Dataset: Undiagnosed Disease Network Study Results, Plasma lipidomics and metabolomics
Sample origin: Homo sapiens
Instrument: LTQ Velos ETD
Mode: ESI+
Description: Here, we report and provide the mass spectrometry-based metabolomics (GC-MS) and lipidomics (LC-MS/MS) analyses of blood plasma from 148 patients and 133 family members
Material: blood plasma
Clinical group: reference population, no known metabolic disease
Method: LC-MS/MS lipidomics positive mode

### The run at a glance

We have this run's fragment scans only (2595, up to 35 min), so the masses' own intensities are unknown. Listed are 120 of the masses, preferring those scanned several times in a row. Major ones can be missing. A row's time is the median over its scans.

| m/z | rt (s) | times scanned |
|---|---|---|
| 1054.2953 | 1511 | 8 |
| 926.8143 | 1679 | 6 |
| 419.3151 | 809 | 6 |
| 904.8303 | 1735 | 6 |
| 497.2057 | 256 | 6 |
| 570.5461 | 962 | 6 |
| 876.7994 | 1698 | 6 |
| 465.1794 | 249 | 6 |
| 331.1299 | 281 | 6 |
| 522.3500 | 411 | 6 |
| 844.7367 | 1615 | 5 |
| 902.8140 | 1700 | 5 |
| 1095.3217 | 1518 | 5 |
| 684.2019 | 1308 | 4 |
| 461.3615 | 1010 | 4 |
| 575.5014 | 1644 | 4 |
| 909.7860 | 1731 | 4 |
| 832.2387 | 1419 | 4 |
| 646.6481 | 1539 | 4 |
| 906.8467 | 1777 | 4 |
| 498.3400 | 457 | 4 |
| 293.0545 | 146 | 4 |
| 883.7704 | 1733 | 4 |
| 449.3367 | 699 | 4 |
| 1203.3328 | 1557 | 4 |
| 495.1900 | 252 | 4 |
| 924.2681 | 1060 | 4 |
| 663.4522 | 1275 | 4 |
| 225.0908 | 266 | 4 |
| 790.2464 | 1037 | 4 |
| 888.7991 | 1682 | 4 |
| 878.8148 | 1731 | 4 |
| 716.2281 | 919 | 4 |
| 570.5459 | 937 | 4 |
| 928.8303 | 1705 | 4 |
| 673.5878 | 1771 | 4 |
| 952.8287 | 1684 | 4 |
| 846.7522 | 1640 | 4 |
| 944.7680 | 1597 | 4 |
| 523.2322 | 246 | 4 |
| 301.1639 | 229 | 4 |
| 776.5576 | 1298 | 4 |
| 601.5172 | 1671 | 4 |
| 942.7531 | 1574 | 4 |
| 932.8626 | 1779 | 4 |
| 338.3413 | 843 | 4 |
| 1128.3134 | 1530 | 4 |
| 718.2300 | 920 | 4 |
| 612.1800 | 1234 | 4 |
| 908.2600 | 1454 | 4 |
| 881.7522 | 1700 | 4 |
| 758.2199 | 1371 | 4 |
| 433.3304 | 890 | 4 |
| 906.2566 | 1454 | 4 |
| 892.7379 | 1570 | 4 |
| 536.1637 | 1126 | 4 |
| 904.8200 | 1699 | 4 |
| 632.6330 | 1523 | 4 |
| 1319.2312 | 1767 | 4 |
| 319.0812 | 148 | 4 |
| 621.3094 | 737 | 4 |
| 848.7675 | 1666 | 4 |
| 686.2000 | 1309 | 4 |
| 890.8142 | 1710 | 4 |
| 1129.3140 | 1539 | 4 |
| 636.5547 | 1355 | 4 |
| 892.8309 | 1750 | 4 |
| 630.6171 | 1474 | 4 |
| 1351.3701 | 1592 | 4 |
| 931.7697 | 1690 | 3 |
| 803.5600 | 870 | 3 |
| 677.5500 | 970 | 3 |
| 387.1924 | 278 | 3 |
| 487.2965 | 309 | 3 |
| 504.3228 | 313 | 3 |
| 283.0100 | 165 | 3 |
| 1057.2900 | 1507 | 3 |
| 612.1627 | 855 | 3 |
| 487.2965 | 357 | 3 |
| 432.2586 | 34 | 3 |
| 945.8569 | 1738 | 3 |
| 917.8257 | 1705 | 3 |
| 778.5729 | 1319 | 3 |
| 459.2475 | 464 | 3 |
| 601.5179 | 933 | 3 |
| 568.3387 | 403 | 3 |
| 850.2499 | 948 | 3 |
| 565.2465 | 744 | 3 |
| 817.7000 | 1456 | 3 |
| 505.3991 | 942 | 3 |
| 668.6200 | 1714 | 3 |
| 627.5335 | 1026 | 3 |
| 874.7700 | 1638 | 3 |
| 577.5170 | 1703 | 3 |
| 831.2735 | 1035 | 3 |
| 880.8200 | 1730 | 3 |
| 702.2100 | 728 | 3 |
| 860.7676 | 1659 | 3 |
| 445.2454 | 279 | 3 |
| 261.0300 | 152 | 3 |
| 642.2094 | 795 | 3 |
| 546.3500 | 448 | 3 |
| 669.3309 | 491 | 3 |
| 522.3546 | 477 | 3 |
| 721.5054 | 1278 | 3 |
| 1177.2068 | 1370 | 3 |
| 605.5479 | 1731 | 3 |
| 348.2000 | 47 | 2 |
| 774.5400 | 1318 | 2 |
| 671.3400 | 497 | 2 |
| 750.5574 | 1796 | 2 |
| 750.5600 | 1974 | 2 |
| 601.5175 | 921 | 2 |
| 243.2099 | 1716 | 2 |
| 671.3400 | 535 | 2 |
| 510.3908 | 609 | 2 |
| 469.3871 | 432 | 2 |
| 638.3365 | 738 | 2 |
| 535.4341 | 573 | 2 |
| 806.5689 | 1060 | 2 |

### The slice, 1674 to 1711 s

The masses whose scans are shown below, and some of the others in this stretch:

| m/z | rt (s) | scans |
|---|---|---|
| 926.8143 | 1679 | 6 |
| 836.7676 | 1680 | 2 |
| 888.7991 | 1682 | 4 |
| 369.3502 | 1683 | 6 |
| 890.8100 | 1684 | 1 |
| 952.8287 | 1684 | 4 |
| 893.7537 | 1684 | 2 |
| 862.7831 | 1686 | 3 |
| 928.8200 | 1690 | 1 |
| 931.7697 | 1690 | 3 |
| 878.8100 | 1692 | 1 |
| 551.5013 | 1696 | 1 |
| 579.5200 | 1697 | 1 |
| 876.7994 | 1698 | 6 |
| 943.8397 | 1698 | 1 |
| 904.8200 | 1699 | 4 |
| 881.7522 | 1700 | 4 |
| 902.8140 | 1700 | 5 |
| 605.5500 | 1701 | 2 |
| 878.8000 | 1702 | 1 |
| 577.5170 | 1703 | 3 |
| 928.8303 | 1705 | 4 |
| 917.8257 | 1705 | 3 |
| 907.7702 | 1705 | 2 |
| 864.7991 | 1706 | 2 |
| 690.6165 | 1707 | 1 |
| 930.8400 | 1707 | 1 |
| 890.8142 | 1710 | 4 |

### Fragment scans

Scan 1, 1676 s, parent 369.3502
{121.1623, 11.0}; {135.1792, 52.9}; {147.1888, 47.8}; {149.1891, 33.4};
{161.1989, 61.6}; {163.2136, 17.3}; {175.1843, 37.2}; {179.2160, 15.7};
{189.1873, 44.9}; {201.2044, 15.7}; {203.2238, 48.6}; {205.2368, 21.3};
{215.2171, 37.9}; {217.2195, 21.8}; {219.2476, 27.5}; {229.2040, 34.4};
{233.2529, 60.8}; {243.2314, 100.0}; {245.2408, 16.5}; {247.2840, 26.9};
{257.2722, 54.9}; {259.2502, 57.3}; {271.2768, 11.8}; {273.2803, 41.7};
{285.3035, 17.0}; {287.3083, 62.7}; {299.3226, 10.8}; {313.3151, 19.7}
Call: Best ion formula, uncertain: C27H45+. This scan alone may not settle the call. Some main peaks are unassigned, so the spectrum may be mixed.

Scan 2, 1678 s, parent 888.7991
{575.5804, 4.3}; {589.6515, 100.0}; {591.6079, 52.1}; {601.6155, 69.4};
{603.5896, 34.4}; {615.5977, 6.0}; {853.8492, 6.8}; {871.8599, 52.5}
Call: Best ion formula, uncertain: C56H106NO6+. Confidence 0.84. Likely class: Glycerolipids.
Peak formulas, by exact mass: 591.6079: C40H79O2+

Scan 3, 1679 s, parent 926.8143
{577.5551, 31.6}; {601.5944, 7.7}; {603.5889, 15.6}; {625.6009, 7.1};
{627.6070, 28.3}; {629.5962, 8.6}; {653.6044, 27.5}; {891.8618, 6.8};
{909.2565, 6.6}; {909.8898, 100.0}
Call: Best ion formula, uncertain: C59H108NO6+.

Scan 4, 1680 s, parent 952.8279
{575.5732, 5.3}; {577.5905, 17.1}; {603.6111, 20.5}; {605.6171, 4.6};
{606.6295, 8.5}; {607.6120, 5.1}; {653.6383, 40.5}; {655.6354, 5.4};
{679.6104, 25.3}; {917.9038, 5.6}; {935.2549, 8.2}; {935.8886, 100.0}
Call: Best ion formula, uncertain: C61H110NO6+. This scan alone may not settle the call.

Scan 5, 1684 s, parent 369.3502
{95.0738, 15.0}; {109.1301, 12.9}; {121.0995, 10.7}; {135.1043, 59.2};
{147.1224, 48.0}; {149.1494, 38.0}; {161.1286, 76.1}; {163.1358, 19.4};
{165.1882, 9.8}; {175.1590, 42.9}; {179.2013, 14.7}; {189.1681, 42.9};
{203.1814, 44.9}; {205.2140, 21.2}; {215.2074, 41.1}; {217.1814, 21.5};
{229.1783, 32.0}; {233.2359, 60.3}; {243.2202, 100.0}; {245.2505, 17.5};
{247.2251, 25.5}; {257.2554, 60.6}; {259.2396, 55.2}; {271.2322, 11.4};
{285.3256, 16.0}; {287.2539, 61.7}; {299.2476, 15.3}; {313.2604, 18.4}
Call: Best ion formula, uncertain: C27H45+. This scan alone may not settle the call. Some main peaks are unassigned, so the spectrum may be mixed.

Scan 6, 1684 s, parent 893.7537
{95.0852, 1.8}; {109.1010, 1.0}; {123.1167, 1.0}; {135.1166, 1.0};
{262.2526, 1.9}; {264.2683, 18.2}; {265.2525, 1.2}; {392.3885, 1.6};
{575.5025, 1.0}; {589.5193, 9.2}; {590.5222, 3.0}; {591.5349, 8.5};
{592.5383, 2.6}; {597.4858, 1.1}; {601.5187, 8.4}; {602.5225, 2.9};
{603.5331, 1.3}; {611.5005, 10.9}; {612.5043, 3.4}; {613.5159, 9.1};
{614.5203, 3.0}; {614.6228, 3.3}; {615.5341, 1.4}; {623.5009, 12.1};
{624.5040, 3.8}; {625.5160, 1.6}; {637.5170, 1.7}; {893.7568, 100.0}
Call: Composition C56H102NaO6+; not identified further. Confidence 0.96. Likely class: Glycerolipids.
Peak formulas, by exact mass: 95.0852: C7H11+; 109.1010: C8H13+; 123.1167: C9H15+; 135.1166: C10H15+; 265.2525: C18H33O+; 589.5193: C38H69O4+; 591.5349: C38H71O4+; 601.5187: C39H69O4+; 623.5009: C39H68NaO4+; 637.5170: C40H70NaO4+; 893.7568: C56H102NaO6+ (precursor)

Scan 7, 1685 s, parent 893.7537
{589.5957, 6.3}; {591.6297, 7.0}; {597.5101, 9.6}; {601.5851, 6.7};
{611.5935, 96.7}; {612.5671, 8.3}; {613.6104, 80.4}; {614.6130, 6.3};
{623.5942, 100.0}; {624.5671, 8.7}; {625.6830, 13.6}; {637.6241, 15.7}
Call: Likely formula C56H102O6 ([M+Na]+, ion C56H102NaO6+). Confidence 0.89. Likely class: Glycerolipids. This scan alone may not settle the call.
Peak formulas, by exact mass: 597.5101: C36H69O6+; 613.6104: C39H81O4+; 623.5942: C40H79O4+; 637.6241: C43H82NaO+

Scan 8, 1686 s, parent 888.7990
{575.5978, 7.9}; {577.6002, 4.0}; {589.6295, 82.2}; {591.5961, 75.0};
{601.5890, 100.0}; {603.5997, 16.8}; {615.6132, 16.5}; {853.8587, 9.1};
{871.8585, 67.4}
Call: Appears at about the same time as scan 7, and the two masses fit one molecule, C56H102O6, as [M+Na]+ there and [M+NH4]+ here. So this ion is probably C56H106NO6+.
Peak formulas, by exact mass: 589.6295: C41H81O+; 601.5890: C41H77O2+

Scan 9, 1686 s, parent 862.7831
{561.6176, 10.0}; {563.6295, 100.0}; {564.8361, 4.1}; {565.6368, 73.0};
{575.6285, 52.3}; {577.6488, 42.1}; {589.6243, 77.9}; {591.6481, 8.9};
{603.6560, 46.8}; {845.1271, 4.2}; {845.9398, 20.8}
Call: Best ion formula, uncertain: C54H104NO6+.

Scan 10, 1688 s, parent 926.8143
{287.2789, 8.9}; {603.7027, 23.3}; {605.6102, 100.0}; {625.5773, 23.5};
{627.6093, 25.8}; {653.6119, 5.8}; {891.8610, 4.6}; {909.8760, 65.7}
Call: Best ion formula, uncertain: C59H108NO6+. Confidence 0.68.
Peak formulas, by exact mass: 625.5773: C39H77O5+; 627.6093: C43H79O2+

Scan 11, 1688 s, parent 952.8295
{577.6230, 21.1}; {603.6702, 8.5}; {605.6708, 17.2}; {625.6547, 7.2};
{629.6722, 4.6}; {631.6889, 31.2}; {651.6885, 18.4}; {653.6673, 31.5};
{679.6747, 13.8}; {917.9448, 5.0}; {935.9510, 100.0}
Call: Best ion formula, uncertain: C61H110NO6+. This scan alone may not settle the call.

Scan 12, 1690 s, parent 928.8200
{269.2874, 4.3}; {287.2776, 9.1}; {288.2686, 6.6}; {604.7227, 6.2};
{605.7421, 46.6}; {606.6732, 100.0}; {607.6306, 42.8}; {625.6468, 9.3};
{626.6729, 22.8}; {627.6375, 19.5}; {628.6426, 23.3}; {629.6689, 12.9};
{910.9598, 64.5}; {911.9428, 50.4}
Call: Best ion formula, uncertain: C59H108NO6+. The selected precursor is its M+2 isotope peak.

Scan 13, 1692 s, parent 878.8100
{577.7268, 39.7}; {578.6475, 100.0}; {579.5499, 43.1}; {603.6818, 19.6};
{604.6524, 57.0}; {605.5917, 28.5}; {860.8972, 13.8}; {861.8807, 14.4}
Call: Best ion formula, uncertain: C55H106NO6+. The selected precursor is its M+2 isotope peak.

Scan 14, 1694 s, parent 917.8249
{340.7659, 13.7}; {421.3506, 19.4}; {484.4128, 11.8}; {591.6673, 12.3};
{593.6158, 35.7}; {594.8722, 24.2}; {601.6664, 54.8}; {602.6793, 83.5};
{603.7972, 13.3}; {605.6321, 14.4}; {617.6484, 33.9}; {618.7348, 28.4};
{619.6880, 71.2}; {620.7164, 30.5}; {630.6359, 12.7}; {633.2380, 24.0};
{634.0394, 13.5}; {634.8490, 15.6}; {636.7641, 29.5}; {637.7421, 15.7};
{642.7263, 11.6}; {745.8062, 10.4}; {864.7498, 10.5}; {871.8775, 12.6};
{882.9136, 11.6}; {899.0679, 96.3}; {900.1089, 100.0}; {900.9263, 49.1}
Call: Best ion formula, uncertain: C57H109N2O6+. This ion alone may not settle the call.

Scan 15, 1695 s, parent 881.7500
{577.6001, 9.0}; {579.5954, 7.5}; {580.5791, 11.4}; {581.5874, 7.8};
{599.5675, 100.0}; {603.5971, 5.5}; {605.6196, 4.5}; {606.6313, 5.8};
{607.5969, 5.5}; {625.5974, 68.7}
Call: Composition C55H102NaO6+; not identified further. This scan alone may not settle the call.

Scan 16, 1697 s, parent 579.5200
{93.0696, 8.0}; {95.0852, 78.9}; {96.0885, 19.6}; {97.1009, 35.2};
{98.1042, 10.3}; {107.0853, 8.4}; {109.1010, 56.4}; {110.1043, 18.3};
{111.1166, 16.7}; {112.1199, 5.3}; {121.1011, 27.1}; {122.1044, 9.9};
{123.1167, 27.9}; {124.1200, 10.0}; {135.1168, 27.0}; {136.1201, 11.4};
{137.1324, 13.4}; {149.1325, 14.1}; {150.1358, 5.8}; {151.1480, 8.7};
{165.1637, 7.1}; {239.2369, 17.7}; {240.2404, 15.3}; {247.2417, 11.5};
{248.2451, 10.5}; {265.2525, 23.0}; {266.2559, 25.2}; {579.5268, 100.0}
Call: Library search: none. Formula: undetermined. Small ions: 165.1637 C12H21+, 151.1480 C11H19+, 149.1325 C11H17+, 137.1324 C10H17+, 135.1168 C10H15+, 123.1167 C9H15+, 121.1011 C9H13+, 111.1166 C8H15+, 109.1010 C8H13+, 107.0853 C8H11+, 97.1009 C7H13+, 95.0852 C7H11+, 93.0696 C7H9+.

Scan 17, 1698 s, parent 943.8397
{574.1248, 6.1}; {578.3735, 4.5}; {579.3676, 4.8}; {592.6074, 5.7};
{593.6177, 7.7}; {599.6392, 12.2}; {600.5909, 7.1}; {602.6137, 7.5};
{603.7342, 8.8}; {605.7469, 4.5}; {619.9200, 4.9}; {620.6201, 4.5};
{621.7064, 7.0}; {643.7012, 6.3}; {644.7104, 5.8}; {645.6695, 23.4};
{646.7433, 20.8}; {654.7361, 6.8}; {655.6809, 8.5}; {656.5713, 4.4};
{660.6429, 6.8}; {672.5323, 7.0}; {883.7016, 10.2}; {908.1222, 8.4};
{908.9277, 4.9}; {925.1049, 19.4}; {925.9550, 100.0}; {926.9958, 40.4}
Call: Best ion formula, uncertain: C59H111N2O6+. This ion alone may not settle the call.

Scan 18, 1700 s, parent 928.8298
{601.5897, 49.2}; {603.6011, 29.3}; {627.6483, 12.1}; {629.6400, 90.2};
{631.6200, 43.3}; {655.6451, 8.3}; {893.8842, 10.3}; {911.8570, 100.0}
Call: Best ion formula, uncertain: C59H110NO6+. This scan alone may not settle the call.

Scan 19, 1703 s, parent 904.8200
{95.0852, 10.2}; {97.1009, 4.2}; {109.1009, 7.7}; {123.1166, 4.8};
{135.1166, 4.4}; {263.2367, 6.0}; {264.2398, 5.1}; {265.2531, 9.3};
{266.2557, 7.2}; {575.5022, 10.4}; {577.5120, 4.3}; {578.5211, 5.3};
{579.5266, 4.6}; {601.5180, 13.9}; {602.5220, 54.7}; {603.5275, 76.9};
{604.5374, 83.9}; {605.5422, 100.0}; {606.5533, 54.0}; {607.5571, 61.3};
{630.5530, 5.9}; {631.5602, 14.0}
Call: Composition C57H108NO6+; not identified further. The selected precursor is its M+2 isotope peak.

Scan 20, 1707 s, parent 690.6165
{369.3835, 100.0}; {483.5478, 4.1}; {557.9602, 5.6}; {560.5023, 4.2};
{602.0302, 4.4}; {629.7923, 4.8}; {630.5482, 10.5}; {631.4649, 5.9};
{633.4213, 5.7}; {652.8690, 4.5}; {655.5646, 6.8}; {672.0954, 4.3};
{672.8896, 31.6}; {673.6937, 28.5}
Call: Best ion formula, uncertain: C47H80NO2+. This scan alone may not settle the call. Some main peaks are unassigned, so the spectrum may be mixed.

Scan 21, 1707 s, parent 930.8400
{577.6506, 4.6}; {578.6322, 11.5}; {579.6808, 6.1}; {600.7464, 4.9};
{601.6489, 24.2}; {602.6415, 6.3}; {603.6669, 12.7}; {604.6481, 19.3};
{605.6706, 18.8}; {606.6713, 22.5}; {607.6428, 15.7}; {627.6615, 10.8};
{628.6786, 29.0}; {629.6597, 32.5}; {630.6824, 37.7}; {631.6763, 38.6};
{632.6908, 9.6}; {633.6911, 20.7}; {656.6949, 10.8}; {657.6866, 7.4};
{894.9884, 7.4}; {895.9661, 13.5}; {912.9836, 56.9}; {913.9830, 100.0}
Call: Best ion formula, uncertain: C59H110NO6+. The selected precursor is its M+2 isotope peak.

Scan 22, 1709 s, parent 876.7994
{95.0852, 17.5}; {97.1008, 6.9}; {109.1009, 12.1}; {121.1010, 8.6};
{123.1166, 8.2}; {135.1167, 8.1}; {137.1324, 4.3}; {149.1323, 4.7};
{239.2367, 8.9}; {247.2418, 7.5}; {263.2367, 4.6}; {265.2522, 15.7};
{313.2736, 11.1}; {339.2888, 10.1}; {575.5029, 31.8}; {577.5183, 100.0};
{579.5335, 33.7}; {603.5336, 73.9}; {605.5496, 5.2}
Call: [M+NH4]+ of TG 52:2, C55H102O6 (rule-based lipid annotation).
Peak formulas, by exact mass: 95.0852: C7H11+; 97.1008: C7H13+; 109.1009: C8H13+; 121.1010: C9H13+; 123.1166: C9H15+; 135.1167: C10H15+; 137.1324: C10H17+; 149.1323: C11H17+; 239.2367: C16H31O+; 247.2418: C18H31+; 263.2367: C18H31O+; 265.2522: C18H33O+; 313.2736: C19H37O3+; 339.2888: C21H39O3+; 575.5029: C37H67O4+; 577.5183: C37H69O4+; 579.5335: C37H71O4+; 603.5336: C39H71O4+; 605.5496: C39H73O4+

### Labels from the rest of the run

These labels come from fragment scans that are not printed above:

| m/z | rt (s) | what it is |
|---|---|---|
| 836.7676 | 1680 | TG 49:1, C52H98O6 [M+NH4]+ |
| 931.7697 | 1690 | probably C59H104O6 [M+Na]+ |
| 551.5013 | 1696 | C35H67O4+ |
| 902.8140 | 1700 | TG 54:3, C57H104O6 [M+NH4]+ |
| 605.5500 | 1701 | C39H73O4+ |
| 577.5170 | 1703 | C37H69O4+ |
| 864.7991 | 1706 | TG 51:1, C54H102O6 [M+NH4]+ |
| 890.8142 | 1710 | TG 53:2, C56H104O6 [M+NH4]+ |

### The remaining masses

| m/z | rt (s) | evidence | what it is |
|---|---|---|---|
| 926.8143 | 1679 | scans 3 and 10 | tentatively C59H108NO6+ |
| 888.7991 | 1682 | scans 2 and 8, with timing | probably [M+NH4]+ of the molecule that gives 893.7537 (C56H102O6) |
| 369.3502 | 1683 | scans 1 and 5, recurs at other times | tentatively C27H45+ (the spectrum may be mixed) (perhaps background, or a peak's tail) |
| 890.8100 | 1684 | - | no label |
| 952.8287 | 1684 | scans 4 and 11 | tentatively C61H110NO6+ |
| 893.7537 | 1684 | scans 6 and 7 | probably C56H102O6 [M+Na]+ |
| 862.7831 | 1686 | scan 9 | tentatively C54H104NO6+ |
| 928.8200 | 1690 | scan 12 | perhaps an isotope peak of C59H108NO6+ |
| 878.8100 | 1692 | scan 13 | perhaps an isotope peak of C55H106NO6+ |
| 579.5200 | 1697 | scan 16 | no label |
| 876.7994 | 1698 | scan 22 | TG 52:2, C55H102O6 [M+NH4]+ |
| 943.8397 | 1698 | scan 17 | tentatively C59H111N2O6+ |
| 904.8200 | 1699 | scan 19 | perhaps an isotope peak of C57H108NO6+ |
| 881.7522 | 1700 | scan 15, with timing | probably [M+Na]+ of the molecule that gives 876.7994 (TG 52:2) |
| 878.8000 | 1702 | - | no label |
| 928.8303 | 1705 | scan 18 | tentatively C59H110NO6+ |
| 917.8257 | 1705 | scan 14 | tentatively C57H109N2O6+ |
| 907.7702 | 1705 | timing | probably [M+Na]+ of the molecule that gives 902.8140 (TG 54:3) |
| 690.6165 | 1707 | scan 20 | tentatively C47H80NO2+ (the spectrum may be mixed) |
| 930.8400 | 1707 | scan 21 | perhaps an isotope peak of C59H110NO6+ |

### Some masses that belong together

- At 1684 s, 2 masses probably come from one molecule, C56H102O6: 893.7537 [M+Na]+ and 888.7991 [M+NH4]+.
- At 1698 s, 2 masses probably come from one molecule, TG 52:2 (C55H102O6): 876.7994 [M+NH4]+ and 881.7522 [M+Na]+.
- At 1700 s, 2 masses probably come from one molecule, TG 54:3 (C57H104O6): 902.8140 [M+NH4]+ and 907.7702 [M+Na]+.